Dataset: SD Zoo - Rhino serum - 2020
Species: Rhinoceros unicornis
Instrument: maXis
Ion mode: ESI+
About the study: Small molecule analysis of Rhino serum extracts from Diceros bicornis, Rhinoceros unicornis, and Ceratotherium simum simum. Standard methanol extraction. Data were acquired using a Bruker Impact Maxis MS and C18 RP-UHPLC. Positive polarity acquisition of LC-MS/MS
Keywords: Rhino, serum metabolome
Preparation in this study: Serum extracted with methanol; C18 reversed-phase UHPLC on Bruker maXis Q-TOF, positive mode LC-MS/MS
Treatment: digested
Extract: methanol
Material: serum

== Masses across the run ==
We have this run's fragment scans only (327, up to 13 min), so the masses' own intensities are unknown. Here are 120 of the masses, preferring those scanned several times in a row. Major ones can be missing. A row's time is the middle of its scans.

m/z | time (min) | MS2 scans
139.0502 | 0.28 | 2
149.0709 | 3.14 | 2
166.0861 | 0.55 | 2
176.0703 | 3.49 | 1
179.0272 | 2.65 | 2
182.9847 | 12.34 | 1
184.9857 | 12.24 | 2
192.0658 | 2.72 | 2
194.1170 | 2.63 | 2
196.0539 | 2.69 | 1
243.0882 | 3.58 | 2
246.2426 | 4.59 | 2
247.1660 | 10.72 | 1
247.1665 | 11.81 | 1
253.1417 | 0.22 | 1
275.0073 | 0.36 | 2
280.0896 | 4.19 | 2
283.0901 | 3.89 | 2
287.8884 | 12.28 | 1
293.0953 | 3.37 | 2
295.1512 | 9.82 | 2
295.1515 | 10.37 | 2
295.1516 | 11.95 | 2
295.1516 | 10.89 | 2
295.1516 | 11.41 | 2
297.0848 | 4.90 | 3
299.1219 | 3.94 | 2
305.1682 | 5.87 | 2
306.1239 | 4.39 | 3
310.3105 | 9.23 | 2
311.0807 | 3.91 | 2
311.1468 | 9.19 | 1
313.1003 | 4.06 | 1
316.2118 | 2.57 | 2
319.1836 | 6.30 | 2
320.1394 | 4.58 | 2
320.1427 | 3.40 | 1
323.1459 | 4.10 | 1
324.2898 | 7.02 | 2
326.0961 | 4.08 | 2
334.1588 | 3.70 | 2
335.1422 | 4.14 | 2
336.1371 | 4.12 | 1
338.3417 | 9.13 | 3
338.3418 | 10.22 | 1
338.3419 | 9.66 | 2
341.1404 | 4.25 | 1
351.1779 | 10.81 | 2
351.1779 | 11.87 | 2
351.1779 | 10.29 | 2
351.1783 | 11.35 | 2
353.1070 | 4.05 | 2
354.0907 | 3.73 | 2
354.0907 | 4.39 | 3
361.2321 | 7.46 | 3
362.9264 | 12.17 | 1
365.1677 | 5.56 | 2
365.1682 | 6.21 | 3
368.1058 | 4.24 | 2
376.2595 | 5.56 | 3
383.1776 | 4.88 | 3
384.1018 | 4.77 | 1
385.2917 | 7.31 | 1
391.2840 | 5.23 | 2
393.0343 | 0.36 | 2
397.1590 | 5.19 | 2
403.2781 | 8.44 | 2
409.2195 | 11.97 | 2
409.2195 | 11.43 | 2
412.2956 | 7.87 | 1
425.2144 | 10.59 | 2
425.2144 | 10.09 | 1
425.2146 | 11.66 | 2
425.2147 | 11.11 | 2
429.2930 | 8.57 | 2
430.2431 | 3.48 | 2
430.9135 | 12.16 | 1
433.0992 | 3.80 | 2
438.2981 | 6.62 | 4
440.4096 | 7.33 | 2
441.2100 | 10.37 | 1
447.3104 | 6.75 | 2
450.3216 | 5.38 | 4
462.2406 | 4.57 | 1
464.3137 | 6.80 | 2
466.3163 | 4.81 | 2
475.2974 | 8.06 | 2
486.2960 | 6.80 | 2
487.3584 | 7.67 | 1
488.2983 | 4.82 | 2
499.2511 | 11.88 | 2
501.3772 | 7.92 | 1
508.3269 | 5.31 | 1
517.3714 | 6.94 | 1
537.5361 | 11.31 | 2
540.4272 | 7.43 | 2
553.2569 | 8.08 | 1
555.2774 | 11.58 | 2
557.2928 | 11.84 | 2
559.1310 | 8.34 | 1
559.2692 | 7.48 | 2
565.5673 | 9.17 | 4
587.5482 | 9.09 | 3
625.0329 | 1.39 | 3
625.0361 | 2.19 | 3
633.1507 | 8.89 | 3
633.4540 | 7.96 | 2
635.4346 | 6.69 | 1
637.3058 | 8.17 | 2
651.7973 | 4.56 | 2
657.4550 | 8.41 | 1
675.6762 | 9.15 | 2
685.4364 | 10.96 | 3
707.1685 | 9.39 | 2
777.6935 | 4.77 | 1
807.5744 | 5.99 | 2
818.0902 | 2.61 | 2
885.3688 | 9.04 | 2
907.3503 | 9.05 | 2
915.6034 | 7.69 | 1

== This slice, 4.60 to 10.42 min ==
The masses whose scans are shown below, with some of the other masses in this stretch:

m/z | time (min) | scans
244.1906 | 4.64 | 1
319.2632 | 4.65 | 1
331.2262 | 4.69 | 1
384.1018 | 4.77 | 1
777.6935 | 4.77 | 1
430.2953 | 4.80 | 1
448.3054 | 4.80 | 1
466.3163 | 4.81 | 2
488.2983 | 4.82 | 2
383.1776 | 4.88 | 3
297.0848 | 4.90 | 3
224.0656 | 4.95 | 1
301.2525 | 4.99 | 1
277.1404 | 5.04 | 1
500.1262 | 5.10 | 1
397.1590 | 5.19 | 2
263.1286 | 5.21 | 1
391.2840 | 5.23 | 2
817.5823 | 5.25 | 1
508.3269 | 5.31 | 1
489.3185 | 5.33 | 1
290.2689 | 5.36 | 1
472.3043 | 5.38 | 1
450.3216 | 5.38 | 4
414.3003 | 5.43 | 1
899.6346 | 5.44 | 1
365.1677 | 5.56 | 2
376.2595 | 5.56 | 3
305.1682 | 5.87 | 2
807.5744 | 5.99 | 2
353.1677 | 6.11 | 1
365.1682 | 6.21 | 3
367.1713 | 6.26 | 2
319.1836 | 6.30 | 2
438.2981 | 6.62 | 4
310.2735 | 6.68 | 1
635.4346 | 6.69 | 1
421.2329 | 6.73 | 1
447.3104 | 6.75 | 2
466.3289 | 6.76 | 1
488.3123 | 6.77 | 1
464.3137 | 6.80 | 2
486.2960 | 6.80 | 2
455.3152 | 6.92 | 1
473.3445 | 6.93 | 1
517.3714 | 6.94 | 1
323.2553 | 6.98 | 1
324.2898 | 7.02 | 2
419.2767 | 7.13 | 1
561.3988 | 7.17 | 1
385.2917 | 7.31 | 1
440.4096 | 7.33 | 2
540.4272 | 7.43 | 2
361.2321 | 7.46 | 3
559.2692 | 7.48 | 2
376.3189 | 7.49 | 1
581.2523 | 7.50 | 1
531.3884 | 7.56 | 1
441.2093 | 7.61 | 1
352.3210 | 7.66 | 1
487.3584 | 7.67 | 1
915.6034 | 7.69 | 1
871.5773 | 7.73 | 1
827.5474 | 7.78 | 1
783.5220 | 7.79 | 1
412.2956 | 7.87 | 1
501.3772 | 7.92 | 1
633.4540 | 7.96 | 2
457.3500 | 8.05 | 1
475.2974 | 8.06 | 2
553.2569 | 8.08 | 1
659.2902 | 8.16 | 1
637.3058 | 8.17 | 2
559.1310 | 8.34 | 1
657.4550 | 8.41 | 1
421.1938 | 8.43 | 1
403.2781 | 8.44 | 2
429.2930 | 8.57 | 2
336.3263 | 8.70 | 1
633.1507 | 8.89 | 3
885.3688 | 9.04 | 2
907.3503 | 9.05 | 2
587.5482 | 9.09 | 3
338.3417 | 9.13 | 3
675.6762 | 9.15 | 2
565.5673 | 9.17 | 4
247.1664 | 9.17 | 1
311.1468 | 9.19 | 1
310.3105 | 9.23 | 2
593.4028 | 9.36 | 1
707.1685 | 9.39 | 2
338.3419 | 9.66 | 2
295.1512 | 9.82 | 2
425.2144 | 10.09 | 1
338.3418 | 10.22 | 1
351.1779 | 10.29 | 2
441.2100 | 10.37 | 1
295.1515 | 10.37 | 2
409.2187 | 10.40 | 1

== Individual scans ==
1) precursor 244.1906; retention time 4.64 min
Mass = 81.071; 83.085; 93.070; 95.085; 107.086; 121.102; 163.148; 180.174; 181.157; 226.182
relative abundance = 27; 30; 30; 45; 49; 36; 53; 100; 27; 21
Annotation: Likely formula C13H25NO3 ([M+H]+, ion C13H26NO3+). Confidence 0.98. Likely class: Fatty Acyls.
Structure candidates for C13H25NO3 [M+H]+, most likely first: 14% 13-amino-13-oxotridecanoic acid, NC(=O)CCCCCCCCCCCC(=O)O (in silico) | 86% not listed
Peaks: 180.174: C12H22N+ (loss of CH2O2 + H2O) | 163.148: C12H19+ | 121.102: C9H13+ | 107.086: C8H11+ | 95.085: C7H11+ | 93.070: C7H9+ | 83.085: C6H11+

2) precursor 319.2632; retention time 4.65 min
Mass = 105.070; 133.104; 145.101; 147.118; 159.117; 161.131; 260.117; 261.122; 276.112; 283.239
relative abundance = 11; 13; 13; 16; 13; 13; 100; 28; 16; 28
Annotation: The ion is C21H35O2+. Some main peaks are unassigned, so the spectrum may be mixed.

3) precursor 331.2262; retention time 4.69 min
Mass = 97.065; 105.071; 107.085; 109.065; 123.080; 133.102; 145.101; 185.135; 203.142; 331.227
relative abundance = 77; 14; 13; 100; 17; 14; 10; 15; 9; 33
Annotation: Likely formula C21H30O3 ([M+H]+, ion C21H31O3+). Confidence 0.94. Likely class: Steroids and steroid derivatives.
Peaks: 331.227: C21H31O3+ (precursor) | 203.142: C14H19O+ | 145.101: C11H13+ | 133.102: C10H13+ | 123.080: C8H11O+ | 109.065: C7H9O+ | 107.085: C8H11+ | 97.065: C6H9O+

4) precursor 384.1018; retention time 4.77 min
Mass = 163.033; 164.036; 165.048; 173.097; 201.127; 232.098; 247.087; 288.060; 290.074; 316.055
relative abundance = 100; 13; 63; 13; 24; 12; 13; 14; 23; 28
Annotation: Formula candidates: C16H19FN3O5S+, score 0.25.

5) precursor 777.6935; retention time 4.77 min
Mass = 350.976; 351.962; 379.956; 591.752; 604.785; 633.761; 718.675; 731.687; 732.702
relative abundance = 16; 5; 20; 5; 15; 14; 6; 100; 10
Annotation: The ion is C47H94NaO6+. Confidence 0.92. Likely class: Carboxylic acids and derivatives.
Peaks: 731.687: C46H92NaO4+ (loss of CH2O2)

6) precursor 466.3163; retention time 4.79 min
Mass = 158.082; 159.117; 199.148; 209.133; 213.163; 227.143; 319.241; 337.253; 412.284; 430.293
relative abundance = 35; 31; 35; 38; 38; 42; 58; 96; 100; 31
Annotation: Neutral formula C26H43NO6 ([M+H]+); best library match glycocholic acid, SMILES CC(CCC(=O)NCC(=O)O)C1CCC2C3C(O)CC4CC(O)CCC4(C)C3CC(O)C12C. The isomer glycohyocholic acid (CC(CCC(=O)NCC(=O)O)C1CCC2C3C(O)C(O)C4CC(O)CCC4(C)C3CCC12C) fits about as well.
Peaks: 412.284: C26H38NO3+ (loss of 3 H2O) | 337.253: C24H33O+ | 319.241: C24H31+ | 227.143: C16H19O+ | 213.163: C16H21+ | 209.133: C16H17+ | 199.148: C15H19+ | 159.117: C12H15+ | 158.082: C7H12NO3+

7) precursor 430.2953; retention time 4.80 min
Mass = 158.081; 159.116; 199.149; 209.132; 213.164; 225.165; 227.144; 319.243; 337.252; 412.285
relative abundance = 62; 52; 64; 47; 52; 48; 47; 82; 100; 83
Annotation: Appears at about the same time as scan 6, and together they fit one molecule, C26H43NO6, as [M+H]+ there and [M+H-2H2O]+ here. The ion is then C26H40NO4+.
Peaks: 412.285: C26H38NO3+ (loss of H2O) | 337.252: C24H33O+ (loss of C2H7NO3) | 319.243: C24H31+ | 225.165: C17H21+ | 213.164: C16H21+ | 209.132: C16H17+ | 199.149: C15H19+ | 159.116: C12H15+ | 158.081: C7H12NO3+

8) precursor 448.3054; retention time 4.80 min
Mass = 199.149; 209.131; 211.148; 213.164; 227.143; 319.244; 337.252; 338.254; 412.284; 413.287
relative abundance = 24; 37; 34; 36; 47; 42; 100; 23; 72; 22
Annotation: Comes out with scan 6, and the two masses fit one molecule, C26H43NO6, as [M+H]+ there and [M+H-H2O]+ here. The ion is then C26H42NO5+.
Peaks: 412.284: C26H38NO3+ (loss of 2 H2O) | 337.252: C24H33O+ | 227.143: C16H19O+ | 213.164: C16H21+ | 211.148: C16H19+ | 199.149: C15H19+

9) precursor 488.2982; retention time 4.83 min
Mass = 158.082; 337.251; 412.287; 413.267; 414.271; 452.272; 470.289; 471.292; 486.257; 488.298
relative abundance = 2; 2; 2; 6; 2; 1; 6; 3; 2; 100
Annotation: Appears at about the same time as scan 6, and the two masses fit one molecule, C26H43NO6, as [M+H]+ there and [M+Na]+ here. Likely glycocholic acid, CC(CCC(=O)NCC(=O)O)C1CCC2C3C(O)CC4CC(O)CCC4(C)C3CC(O)C12C or a close isomer (C26H43NO6, [M+Na]+). Confidence 0.75. Likely class: Steroids and steroid derivatives.
Structure candidates for C26H43NO6 [M+Na]+, most likely first: 36% glycocholic acid, CC(CCC(=O)NCC(=O)O)C1CCC2C3C(O)CC4CC(O)CCC4(C)C3CC(O)C12C | 11% CC(CCC(=O)NCC(=O)O)C1CCC2C3CC(O)C4CC(O)CCC4(C)C3CC(O)C12C | 5% CC(CCC(=O)NCC(=O)O)C1CCC2C3(O)CCC4CC(O)CCC4(C)C3CC(O)C12C | 48% not listed
Peaks: 488.298: C26H43NNaO6+ (precursor) | 470.289: C26H41NNaO5+ (loss of H2O) | 413.267: C24H38NaO4+ (loss of C2H5NO2) | 337.251: C22H34NaO+ | 158.082: C7H12NO3+

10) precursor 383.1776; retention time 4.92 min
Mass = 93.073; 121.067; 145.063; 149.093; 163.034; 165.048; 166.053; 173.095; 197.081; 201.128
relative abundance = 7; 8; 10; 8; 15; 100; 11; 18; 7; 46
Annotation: Unassigned.

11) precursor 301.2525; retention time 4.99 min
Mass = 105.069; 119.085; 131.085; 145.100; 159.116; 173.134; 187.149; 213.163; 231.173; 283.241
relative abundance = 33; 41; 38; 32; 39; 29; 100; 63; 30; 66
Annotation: The ion is C21H33O+. Confidence 1.00.
Peaks: 283.241: C21H31+ (loss of H2O) | 213.163: C16H21+ (loss of C5H12O) | 187.149: C14H19+ | 159.116: C12H15+ | 131.085: C10H11+ | 119.085: C9H11+ | 105.069: C8H9+

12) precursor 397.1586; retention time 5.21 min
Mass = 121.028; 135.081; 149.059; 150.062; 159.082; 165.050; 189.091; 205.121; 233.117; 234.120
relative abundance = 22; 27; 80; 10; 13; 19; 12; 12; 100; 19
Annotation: Best ion formula, uncertain: C22H25N2O3S+. Confidence 0.56.
Peaks: 233.117: C14H17O3+ | 189.091: C12H13O2+ | 159.082: C11H11O+ | 149.059: C9H9O2+ | 135.081: C9H11O+ | 121.028: C7H5O2+

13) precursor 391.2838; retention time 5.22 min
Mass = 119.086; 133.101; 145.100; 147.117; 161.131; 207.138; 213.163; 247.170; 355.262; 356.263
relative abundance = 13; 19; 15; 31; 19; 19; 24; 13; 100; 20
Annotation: Level 2: cholic acid | C24H40O5 | [M+H-H2O]+ | CC12CCC(O)CC1CC(O)C1C2CC(O)C2(C)C(C(C)CCC(=O)O)CCC12 Alternative with the same formula: 1beta,3alpha,7alpha-Trihydroxy-5beta-cholan-24-oic Acid (CC(CCC(=O)O)C1CCC2C3C(O)CC4CC(O)CC(O)C4(C)C3CCC12C). Belongs to Lipids and lipid-like molecules > Steroids and steroid derivatives.
Peaks: 355.262: C24H35O2+ (loss of 2 H2O) | 247.170: C16H23O2+ | 213.163: C16H21+ | 207.138: C13H19O2+ | 147.117: C11H15+ | 145.100: C11H13+ | 133.101: C10H13+ | 119.086: C9H11+

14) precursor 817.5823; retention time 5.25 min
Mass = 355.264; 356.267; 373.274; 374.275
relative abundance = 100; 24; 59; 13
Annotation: Comes out with scan 13, and the two masses fit one molecule, C24H40O5, as [M+H-H2O]+ there and [2M+H]+ here. The ion is then C48H81O10+.
Peaks: 373.274: C24H37O3+ | 355.264: C24H35O2+

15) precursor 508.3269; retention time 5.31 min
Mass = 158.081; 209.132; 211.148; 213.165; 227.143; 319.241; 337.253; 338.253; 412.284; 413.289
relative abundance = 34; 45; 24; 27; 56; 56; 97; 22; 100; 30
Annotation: Likely formula C28H45NO7 ([M+H]+, ion C28H46NO7+).

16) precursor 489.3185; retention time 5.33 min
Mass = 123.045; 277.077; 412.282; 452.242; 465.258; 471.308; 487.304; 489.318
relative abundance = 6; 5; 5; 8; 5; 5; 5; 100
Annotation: Best ion formula, uncertain: C27H46NaO6+.

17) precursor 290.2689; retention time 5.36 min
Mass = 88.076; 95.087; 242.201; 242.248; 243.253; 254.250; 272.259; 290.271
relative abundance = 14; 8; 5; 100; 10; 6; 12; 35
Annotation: Likely formula C16H35NO3 ([M+H]+, ion C16H36NO3+). Confidence 0.80. Likely class: Organonitrogen compounds.
Structure candidates for C16H35NO3 [M+H]+, most likely first: 46% N,N-bis(2-hydroxyethyl)dodecan-1-amine oxide, CCCCCCCCCCCC[N+]([O-])(CCO)CCO | 54% not listed
Peaks: 290.271: C16H36NO3+ (precursor) | 272.259: C16H34NO2+ (loss of H2O) | 242.248: C15H32NO+ (loss of CH4O2) | 95.087: C7H11+ | 88.076: C4H10NO+

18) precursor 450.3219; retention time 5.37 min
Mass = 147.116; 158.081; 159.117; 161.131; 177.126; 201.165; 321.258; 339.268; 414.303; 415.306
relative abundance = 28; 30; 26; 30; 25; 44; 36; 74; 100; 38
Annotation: The ion is C26H44NO5+. Confidence 1.00. Likely class: Steroids and steroid derivatives.
Peaks: 339.268: C24H35O+ | 321.258: C24H33+ | 159.117: C12H15+ | 158.081: C7H12NO3+ | 147.116: C11H15+

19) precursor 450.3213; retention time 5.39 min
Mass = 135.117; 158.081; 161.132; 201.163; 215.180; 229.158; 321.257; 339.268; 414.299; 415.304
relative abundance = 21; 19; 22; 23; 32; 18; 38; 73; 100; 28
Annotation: The ion is C26H44NO5+. Confidence 1.00. Likely class: Steroids and steroid derivatives. Possibly formed in the source.
Peaks: 414.299: C26H40NO3+ (loss of 2 H2O) | 339.268: C24H35O+ | 321.257: C24H33+ | 229.158: C16H21O+ | 215.180: C16H23+ | 201.163: C15H21+ | 161.132: C12H17+ | 158.081: C7H12NO3+ | 135.117: C10H15+

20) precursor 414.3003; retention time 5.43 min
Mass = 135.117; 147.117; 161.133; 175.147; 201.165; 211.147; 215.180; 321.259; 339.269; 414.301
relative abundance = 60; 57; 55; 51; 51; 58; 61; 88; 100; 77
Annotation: The ion is C26H40NO3+. Confidence 1.00. Likely class: Steroids and steroid derivatives. Possibly formed in the source.
Peaks: 414.301: C26H40NO3+ (precursor) | 339.269: C24H35O+ (loss of C2H5NO2) | 215.180: C16H23+ | 201.165: C15H21+ | 175.147: C13H19+ | 161.133: C12H17+ | 147.117: C11H15+ | 135.117: C10H15+

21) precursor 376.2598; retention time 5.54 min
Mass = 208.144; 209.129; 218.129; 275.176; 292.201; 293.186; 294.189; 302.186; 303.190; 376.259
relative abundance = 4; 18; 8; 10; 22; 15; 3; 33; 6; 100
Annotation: Likely CC(C)(C)C(=O)Nc1cc(NC(=O)C(C)(C)C)cc(NC(=O)C(C)(C)C)c1 (C21H33N3O3, [M+H]+). Confidence 0.71. Likely class: Benzene and substituted derivatives.
Structure candidates for C21H33N3O3 [M+H]+, most likely first: 71% CC(C)(C)C(=O)Nc1cc(NC(=O)C(C)(C)C)cc(NC(=O)C(C)(C)C)c1 | 29% not listed
Peaks: 376.259: C21H34N3O3+ (precursor) | 302.186: C17H24N3O2+ (loss of C4H10O) | 293.186: C16H25N2O3+ (loss of C5H9N) | 275.176: C16H23N2O2+ from *c1cc(NC(=O)C(C)(C)C)cc(NC(=O)C(C)(C)C)c1 | 218.129: C12H16N3O+ | 209.129: C11H17N2O2+ | 208.144: C11H18N3O+

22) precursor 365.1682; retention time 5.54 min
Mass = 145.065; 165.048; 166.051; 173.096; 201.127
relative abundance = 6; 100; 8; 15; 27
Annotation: Formula candidates: C22H25N2OS+, score 0.82. If right, neutral C22H24N2OS, [M+H]+. Under C22H25N2OS+: fragments: 201.127 C14H17O+, 173.096 C12H13O+, 165.048 C8H9N2S+, 145.065 C10H9O+.

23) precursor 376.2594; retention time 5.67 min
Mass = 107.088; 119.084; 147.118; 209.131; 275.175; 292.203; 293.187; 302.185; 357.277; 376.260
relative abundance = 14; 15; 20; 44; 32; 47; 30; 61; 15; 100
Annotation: The ion is C21H34N3O3+. A better scan would help confirm this.

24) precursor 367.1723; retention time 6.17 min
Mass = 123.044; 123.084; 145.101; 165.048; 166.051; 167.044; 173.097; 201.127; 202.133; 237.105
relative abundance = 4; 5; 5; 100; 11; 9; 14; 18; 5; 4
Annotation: Best ion formula, uncertain: C17H28NaO7+. The call may need more than this one scan. Some main peaks are unassigned, so the spectrum may be mixed.

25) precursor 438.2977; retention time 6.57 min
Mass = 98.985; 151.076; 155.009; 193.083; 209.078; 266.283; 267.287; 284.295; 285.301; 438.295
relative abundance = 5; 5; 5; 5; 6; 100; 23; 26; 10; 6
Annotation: Best ion formula, uncertain: C21H45NO6P+. The call may need more than this one scan.

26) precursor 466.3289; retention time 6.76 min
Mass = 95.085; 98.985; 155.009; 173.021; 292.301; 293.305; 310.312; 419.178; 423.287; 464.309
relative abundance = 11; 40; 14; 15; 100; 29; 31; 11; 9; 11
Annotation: Probably LPE O-18:1, C23H48NO6P, as [M+H]+. A better scan would help confirm this. Confidence 0.83.
Peaks: 423.287: C21H44O6P+ (loss of C2H5N) | 292.301: C20H38N+ | 173.021: C3H10O6P+ | 98.985: H4O4P+ | 95.085: C7H11+

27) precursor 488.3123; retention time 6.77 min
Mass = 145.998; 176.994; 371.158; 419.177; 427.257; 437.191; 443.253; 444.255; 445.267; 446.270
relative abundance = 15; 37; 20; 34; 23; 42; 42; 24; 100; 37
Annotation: Comes out with scan 26, and together they fit one molecule, C23H48NO6P, as [M+H]+ there and [M+Na]+ here. That would make the ion C23H48NNaO6P+.

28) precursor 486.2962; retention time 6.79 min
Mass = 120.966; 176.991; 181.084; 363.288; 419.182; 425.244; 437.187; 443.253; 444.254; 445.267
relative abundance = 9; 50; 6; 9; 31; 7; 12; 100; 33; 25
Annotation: The ion is C23H46NNaO6P+. Another ion of the same compound would help confirm this.

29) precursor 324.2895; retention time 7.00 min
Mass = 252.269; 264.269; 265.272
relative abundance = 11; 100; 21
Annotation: Probably Cer 20:1;O2, C20H39NO3, as [M+H-H2O]+. Confidence 0.74.
Peaks: 264.269: C18H34N+ (loss of C2H4O2) | 252.269: C17H34N+ (loss of C3H4O2)

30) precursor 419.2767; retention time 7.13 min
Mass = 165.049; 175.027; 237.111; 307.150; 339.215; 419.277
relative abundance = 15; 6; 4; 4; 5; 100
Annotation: Best ion formula, uncertain: C23H40NaO5+.

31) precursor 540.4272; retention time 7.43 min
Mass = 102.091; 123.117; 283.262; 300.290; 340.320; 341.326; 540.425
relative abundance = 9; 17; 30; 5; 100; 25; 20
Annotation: Likely formula C31H57NO6 ([M+H]+, ion C31H58NO6+). Confidence 0.80. Likely class: Fatty Acyls.
Structure candidates for C31H57NO6 [M+H]+, most likely first: 23% CCCCCCCCCCCCCCCC(=O)OCCN1C(C)(C)CC(OC(=O)CCC(=O)O)CC1(C)C (in silico) | 77% not listed
Peaks: 540.425: C31H58NO6+ (precursor) | 340.320: C21H42NO2+ | 300.290: C18H38NO2+ | 123.117: C9H15+ | 102.091: C5H12NO+

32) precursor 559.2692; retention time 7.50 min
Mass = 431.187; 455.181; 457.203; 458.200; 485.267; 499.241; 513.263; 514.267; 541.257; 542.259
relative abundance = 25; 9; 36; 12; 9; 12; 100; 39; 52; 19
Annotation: Best ion formula, uncertain: C34H39O7+. Confidence 0.53.
Structure candidates for C34H38O7 [M+H]+, most likely first: 22% CC1(C)CCCC2(C)C3=CC(=O)C(=O)C(=C4C(=O)C5C(C)(C)CCCC5(C)c5cc(O)c(O)cc54)C3=C(O)C(O)=C12 | 6% CC(=O)C1=C(O)C2(O)C(=O)C3=C(O)c4c(O)ccc(-c5ccc(C(C)C)cc5)c4CC3(C)CC2(C)C(C(C)C)C1=O | 72% not listed
Peaks: 541.257: C34H37O6+ (loss of H2O) | 513.263: C33H37O5+ (loss of CH2O2) | 485.267: C32H37O4+ (loss of C2H2O3) | 457.203: C29H29O5+ | 431.187: C27H27O5+

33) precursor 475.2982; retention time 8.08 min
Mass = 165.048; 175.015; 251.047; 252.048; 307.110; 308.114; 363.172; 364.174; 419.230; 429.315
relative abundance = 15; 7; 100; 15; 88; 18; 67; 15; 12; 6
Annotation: Likely formula C28H43O4P ([M+H]+, ion C28H44O4P+). Confidence 0.89. Likely class: Organic phosphoric acids and derivatives.
Peaks: 363.172: C20H28O4P+ | 307.110: C16H20O4P+ | 251.047: C12H12O4P+ | 175.015: C6H8O4P+

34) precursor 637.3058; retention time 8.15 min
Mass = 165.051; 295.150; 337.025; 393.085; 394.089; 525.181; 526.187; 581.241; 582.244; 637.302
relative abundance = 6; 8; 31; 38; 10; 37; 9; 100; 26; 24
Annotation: Best ion formula, uncertain: C33H51O8P2+. Confidence 0.58.
Structure candidates for C33H50O8P2 [M+H]+, most likely first: 47% CC(C)(C)c1ccc(OP2(=O)OCC3(CO2)COP(=O)(Oc2ccc(C(C)(C)C)cc2C(C)(C)C)OC3)c(C(C)(C)C)c1 | 53% not listed
Peaks: 637.302: C33H51O8P2+ (precursor) | 581.241: C29H43O8P2+ (loss of C4H8) | 525.181: C25H35O8P2+ | 393.085: C15H23O8P2+

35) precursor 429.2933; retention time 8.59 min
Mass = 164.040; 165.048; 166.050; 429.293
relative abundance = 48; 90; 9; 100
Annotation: Formula candidates: C26H41N2OS+, score 0.12.

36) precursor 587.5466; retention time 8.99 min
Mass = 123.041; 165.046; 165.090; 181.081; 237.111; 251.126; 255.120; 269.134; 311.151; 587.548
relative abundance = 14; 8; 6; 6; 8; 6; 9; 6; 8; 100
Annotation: Best ion formula, uncertain: C36H72N2NaO2+. Another ion of the same compound would help confirm this.

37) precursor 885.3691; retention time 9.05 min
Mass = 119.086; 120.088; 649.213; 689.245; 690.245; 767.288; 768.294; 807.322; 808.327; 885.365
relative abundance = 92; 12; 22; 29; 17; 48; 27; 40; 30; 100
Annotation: Tentatively CC(C)(c1ccccc1)c1ccc(OP2(=O)OCC3(CO2)COP(=O)(Oc2ccc(C(C)(C)c4ccccc4)cc2C(C)(C)c2ccccc2)OC3)c(C(C)(C)c2ccccc2)c1 (C53H58O8P2, [M+H]+). Confidence 0.54.
Structure candidates for C53H58O8P2 [M+H]+, most likely first: 54% CC(C)(c1ccccc1)c1ccc(OP2(=O)OCC3(CO2)COP(=O)(Oc2ccc(C(C)(C)c4ccccc4)cc2C(C)(C)c2ccccc2)OC3)c(C(C)(C)c2ccccc2)c1 | 46% not listed
Peaks: 885.365: C53H59O8P2+ (precursor) | 808.327: C47H54O8P2+• | 807.322: C47H53O8P2+ (loss of C6H6) | 768.294: C51H46O3P2+• | 767.288: C44H49O8P2+ | 690.245: C45H40O3P2+• | 119.086: C9H11+

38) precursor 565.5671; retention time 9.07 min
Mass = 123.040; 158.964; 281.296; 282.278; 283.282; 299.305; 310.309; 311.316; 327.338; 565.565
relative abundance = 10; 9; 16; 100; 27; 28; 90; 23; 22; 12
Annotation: The ion is C36H73N2O2+. A better scan would help confirm this.

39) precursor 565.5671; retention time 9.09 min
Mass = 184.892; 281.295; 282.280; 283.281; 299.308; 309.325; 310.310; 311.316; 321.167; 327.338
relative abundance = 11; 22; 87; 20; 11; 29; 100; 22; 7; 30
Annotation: Likely N-[2-(hexadecanoylamino)ethyl]octadecanamide, CCCCCCCCCCCCCCCCCC(=O)NCCNC(=O)CCCCCCCCCCCCCCC or a close isomer (C36H72N2O2, [M+H]+). Confidence 0.73. Likely class: Fatty Acyls. A better scan would help confirm this.
Peaks: 327.338: C20H43N2O+ | 310.310: C20H40NO+ | 282.280: C18H36NO+ | 281.295: C18H37N2+

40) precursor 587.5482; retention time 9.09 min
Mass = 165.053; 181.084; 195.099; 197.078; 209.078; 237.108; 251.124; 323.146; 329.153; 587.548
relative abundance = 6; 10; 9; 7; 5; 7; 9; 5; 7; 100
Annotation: Elutes with scan 39, and the two masses fit one molecule, C36H72N2O2, as [M+H]+ there and [M+Na]+ here. The ion is then C36H72N2NaO2+.

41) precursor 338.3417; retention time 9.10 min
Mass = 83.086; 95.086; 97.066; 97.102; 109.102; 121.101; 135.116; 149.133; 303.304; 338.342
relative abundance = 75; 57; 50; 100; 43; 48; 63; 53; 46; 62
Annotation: Likely formula C22H43NO ([M+H]+, ion C22H44NO+). Confidence 0.97. Likely class: Fatty Acyls.
Peaks: 338.342: C22H44NO+ (precursor) | 303.304: C22H39+ (loss of H2O + NH3) | 149.133: C11H17+ | 135.116: C10H15+ | 121.101: C9H13+ | 109.102: C8H13+ | 97.102: C7H13+ | 97.066: C6H9O+ | 95.086: C7H11+ | 83.086: C6H11+

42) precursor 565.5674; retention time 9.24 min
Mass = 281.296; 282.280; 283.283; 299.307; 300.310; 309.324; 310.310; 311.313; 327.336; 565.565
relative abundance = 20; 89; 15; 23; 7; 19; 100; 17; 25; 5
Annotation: Likely N-[2-(hexadecanoylamino)ethyl]octadecanamide, CCCCCCCCCCCCCCCCCC(=O)NCCNC(=O)CCCCCCCCCCCCCCC or a close isomer (C36H72N2O2, [M+H]+). Confidence 0.73. Likely class: Fatty Acyls. A better scan would help confirm this.
Peaks: 565.565: C36H73N2O2+ (precursor) | 310.310: C20H40NO+ | 282.280: C18H36NO+ | 281.296: C18H37N2+

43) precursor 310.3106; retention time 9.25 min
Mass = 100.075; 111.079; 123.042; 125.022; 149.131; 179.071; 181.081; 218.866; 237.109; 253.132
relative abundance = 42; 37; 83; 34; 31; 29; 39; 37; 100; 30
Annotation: Best ion formula, uncertain: C20H40NO+. A better scan would help confirm this. Some main peaks are unassigned, so the spectrum may be mixed.

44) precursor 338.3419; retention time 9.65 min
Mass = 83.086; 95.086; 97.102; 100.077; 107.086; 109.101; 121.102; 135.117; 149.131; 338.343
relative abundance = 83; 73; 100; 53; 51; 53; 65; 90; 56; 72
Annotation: Likely formula C22H43NO ([M+H]+, ion C22H44NO+). Confidence 0.95. Likely class: Fatty Acyls.
Peaks: 338.343: C22H44NO+ (precursor) | 135.117: C10H15+ | 109.101: C8H13+ | 107.086: C8H11+ | 100.077: C5H10NO+ | 97.102: C7H13+ | 95.086: C7H11+ | 83.086: C6H11+

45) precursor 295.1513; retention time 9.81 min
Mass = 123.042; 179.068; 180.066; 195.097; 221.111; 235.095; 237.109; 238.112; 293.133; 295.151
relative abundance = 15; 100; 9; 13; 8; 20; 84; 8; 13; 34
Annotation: Best ion formula, uncertain: C14H24NaO5+. Confidence 0.80.
Structure candidates for C14H24O5 [M+Na]+, most likely first: 16% 1,2-bis[(4S)-2,2-dimethyl-1,3-dioxolan-4-yl]but-3-en-2-ol, C=CC(O)(CC1COC(C)(C)O1)C1COC(C)(C)O1 | 84% not listed
Peaks: 295.151: C14H24NaO5+ (precursor) | 237.109: C11H18NaO4+ (loss of C3H6O) | 235.095: C11H16NaO4+ (loss of C3H8O) | 179.068: C8H12NaO3+ | 123.042: C5H8NaO2+

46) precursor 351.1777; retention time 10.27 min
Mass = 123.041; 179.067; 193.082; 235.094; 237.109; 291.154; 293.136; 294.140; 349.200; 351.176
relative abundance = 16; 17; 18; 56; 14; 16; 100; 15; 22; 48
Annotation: Likely formula C17H28O6 ([M+Na]+, ion C17H28NaO6+). Confidence 0.83.
Peaks: 351.176: C17H28NaO6+ (precursor) | 293.136: C14H22NaO5+ (loss of C3H6O) | 235.094: C11H16NaO4+ | 179.067: C8H12NaO3+

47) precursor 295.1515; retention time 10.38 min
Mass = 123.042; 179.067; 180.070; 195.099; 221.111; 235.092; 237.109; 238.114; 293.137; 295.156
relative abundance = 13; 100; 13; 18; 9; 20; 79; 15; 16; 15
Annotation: Best ion formula, uncertain: C14H24NaO5+. Confidence 0.80.
Structure candidates for C14H24O5 [M+Na]+, most likely first: 16% 1,2-bis[(4S)-2,2-dimethyl-1,3-dioxolan-4-yl]but-3-en-2-ol, C=CC(O)(CC1COC(C)(C)O1)C1COC(C)(C)O1 | 84% not listed
Peaks: 237.109: C11H18NaO4+ (loss of C3H6O) | 195.099: C9H16NaO3+ | 179.067: C8H12NaO3+ | 123.042: C5H8NaO2+

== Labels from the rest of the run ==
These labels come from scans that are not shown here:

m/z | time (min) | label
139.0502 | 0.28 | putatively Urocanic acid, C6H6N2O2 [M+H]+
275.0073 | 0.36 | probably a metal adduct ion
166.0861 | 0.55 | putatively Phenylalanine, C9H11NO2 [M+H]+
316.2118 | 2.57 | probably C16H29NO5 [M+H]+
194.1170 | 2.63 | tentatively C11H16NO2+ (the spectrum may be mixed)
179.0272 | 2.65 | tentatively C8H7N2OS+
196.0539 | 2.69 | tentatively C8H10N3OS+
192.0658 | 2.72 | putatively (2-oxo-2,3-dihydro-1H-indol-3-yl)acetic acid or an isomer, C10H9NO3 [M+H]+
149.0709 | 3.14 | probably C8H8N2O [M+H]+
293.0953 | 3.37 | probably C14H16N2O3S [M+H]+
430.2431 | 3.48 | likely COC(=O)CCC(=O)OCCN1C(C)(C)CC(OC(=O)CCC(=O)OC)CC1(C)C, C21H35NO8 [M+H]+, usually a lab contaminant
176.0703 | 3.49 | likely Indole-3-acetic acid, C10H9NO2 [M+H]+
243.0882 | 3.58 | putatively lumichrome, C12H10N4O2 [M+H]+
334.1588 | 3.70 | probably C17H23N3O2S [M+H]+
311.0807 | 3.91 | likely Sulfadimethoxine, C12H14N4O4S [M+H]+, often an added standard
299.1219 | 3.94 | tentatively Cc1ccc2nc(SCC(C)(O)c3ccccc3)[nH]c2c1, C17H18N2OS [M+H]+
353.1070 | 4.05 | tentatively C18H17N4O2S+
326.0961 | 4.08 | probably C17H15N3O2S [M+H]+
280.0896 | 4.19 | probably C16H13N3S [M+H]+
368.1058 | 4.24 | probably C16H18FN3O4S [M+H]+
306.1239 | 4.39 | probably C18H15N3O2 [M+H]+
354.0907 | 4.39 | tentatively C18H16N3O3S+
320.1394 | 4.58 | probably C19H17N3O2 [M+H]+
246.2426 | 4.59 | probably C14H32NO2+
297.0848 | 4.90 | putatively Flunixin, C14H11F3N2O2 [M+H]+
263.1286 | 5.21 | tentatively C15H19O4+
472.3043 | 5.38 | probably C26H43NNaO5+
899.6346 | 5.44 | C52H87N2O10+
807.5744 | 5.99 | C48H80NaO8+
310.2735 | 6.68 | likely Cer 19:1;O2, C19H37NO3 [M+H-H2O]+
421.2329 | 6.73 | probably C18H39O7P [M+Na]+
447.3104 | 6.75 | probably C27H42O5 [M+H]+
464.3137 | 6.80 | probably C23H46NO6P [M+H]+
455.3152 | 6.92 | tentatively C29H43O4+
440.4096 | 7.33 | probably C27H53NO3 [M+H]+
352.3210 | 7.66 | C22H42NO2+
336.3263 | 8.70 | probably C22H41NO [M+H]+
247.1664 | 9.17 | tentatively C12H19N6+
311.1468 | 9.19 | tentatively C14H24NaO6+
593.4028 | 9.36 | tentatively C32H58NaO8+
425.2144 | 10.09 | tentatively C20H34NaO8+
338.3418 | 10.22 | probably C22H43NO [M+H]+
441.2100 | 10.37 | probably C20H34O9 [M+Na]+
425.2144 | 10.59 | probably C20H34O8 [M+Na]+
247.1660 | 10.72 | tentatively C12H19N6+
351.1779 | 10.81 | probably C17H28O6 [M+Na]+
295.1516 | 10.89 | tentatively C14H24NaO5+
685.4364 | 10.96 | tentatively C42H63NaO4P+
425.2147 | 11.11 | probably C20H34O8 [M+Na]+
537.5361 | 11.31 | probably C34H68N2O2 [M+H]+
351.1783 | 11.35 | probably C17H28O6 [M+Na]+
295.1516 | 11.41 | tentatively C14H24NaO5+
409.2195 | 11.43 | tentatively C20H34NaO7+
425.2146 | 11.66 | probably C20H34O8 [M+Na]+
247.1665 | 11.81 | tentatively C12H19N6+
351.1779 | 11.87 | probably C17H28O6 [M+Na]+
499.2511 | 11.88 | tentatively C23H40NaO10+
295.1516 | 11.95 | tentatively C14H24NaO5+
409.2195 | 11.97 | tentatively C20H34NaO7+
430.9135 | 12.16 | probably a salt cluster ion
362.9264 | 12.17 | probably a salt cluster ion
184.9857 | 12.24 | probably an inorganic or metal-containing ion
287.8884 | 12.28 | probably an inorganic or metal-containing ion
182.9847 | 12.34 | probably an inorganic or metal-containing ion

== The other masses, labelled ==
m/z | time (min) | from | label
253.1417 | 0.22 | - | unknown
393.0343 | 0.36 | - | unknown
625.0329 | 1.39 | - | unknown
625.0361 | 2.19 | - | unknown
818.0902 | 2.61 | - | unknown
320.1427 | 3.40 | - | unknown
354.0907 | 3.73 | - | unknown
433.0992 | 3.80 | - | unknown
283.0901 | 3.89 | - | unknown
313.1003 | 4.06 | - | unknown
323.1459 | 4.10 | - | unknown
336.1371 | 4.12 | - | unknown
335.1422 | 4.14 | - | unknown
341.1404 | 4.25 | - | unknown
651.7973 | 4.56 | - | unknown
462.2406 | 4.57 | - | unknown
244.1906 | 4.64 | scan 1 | probably C13H25NO3 [M+H]+
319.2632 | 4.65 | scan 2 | probably C21H35O2+ (the spectrum may be mixed)
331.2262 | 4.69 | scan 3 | probably C21H30O3 [M+H]+
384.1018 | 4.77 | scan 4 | unknown
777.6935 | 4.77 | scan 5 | C47H94NaO6+
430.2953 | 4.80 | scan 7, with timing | probably [M+H-2H2O]+ of the molecule that gives 466.3163 (putatively glycocholic acid or an isomer)
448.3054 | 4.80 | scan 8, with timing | probably [M+H-H2O]+ of the molecule that gives 466.3163 (putatively glycocholic acid or an isomer)
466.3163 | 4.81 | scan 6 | putatively glycocholic acid or an isomer, C26H43NO6 [M+H]+
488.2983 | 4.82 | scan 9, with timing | probably [M+Na]+ of the molecule that gives 466.3163 (putatively glycocholic acid or an isomer)
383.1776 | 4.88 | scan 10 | unknown
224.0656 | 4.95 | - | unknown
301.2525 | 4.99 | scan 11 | C21H33O+
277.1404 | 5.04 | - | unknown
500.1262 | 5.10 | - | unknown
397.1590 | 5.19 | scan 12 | tentatively C22H25N2O3S+
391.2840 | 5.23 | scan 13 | putatively cholic acid or an isomer, C24H40O5 [M+H-H2O]+
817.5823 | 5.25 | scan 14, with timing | probably [2M+H]+ of the molecule that gives 391.2840 (putatively cholic acid or an isomer)
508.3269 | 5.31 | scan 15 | probably C28H45NO7 [M+H]+
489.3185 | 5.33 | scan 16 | tentatively C27H46NaO6+
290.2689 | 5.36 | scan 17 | probably C16H35NO3 [M+H]+
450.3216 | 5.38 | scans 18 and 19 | C26H44NO5+
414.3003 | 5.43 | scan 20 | C26H40NO3+
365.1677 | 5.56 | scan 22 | unknown
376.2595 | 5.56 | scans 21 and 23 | likely CC(C)(C)C(=O)Nc1cc(NC(=O)C(C)(C)C)cc(NC(=O)C(C)(C)C)c1, C21H33N3O3 [M+H]+, usually a lab contaminant
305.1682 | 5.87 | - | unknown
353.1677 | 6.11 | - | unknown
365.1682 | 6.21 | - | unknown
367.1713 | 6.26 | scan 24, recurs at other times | tentatively C17H28NaO7+ (the spectrum may be mixed) (perhaps background, or a peak's tail)
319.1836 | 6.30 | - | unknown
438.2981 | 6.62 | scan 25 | tentatively C21H45NO6P+
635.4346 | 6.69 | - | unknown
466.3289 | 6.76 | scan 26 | likely LPE O-18:1, C23H48NO6P [M+H]+
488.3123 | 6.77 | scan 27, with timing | probably [M+Na]+ of the molecule that gives 466.3289 (likely LPE O-18:1)
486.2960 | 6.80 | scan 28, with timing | probably [M+Na]+ of the molecule that gives 464.3137 (C23H46NO6P)
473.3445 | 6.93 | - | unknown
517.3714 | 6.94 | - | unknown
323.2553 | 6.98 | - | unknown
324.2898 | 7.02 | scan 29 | likely Cer 20:1;O2, C20H39NO3 [M+H-H2O]+
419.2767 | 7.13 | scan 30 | tentatively C23H40NaO5+
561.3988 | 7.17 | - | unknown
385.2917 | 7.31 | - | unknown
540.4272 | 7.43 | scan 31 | probably C31H57NO6 [M+H]+
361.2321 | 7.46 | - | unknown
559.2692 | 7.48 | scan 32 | tentatively C34H39O7+
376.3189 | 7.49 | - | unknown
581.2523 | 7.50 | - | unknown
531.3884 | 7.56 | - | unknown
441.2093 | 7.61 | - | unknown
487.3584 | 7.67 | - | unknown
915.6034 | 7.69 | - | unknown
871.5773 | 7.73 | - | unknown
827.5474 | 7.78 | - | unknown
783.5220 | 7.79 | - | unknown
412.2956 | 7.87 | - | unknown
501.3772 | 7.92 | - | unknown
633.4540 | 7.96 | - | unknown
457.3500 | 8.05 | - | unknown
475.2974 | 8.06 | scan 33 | probably C28H43O4P [M+H]+
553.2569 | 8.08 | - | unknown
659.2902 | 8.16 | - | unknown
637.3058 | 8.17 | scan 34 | tentatively C33H51O8P2+
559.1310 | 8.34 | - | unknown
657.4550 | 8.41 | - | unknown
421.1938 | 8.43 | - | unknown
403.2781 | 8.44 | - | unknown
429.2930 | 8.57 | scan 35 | unknown
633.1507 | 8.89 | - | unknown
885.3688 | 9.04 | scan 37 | tentatively CC(C)(c1ccccc1)c1ccc(OP2(=O)OCC3(CO2)COP(=O)(Oc2ccc(C(C)(C)c4ccccc4)cc2C(C)(C)c2ccccc2)OC3)c(C(C)(C)c2ccccc2)c1, C53H58O8P2 [M+H]+, usually a lab contaminant
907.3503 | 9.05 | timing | probably [M+Na]+ of the molecule that gives 885.3688 (C53H58O8P2), usually a lab contaminant
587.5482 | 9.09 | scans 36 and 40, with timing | probably [M+Na]+ of the molecule that gives 565.5673 (likely N-[2-(hexadecanoylamino)ethyl]octadecanamide or an isomer), usually a lab contaminant
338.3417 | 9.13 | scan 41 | probably C22H43NO [M+H]+
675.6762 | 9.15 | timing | probably [2M+H]+ of the molecule that gives 338.3417 (C22H43NO)
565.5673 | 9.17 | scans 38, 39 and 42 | likely N-[2-(hexadecanoylamino)ethyl]octadecanamide or an isomer, C36H72N2O2 [M+H]+, usually a lab contaminant
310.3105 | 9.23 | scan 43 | tentatively C20H40NO+ (the spectrum may be mixed)
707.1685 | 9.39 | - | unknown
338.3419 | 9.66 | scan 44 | probably C22H43NO [M+H]+
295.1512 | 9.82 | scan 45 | tentatively C14H24NaO5+
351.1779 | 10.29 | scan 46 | probably C17H28O6 [M+Na]+
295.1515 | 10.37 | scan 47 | tentatively C14H24NaO5+
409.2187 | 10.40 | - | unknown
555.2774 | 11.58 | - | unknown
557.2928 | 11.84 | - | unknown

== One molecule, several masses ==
- At 4.81 min, 4 masses probably come from one molecule, putatively glycocholic acid or an isomer (C26H43NO6): 466.3163 [M+H]+, 488.2983 [M+Na]+, 448.3054 [M+H-H2O]+ and 430.2953 [M+H-2H2O]+.
- At 5.23 min, 2 masses probably come from one molecule, putatively cholic acid or an isomer (C24H40O5): 391.2840 [M+H-H2O]+ and 817.5823 [2M+H]+.
- At 6.76 min, 2 masses probably come from one molecule, likely LPE O-18:1 (C23H48NO6P): 466.3289 [M+H]+ and 488.3123 [M+Na]+.
- At 6.80 min, 2 masses probably come from one molecule, C23H46NO6P: 464.3137 [M+H]+ and 486.2960 [M+Na]+.
- At 9.04 min, 2 masses probably come from one molecule, tentatively CC(C)(c1ccccc1)c1ccc(OP2(=O)OCC3(CO2)COP(=O)(Oc2ccc(C(C)(C)c4ccccc4)cc2C(C)(C)c2ccccc2)OC3)c(C(C)(C)c2ccccc2)c1 (C53H58O8P2), usually a lab contaminant: 885.3688 [M+H]+ and 907.3503 [M+Na]+.
- At 9.13 min, 2 masses probably come from one molecule, C22H43NO: 338.3417 [M+H]+ and 675.6762 [2M+H]+.
- At 9.17 min, 2 masses probably come from one molecule, likely N-[2-(hexadecanoylamino)ethyl]octadecanamide or an isomer (C36H72N2O2), usually a lab contaminant: 565.5673 [M+H]+ and 587.5482 [M+Na]+.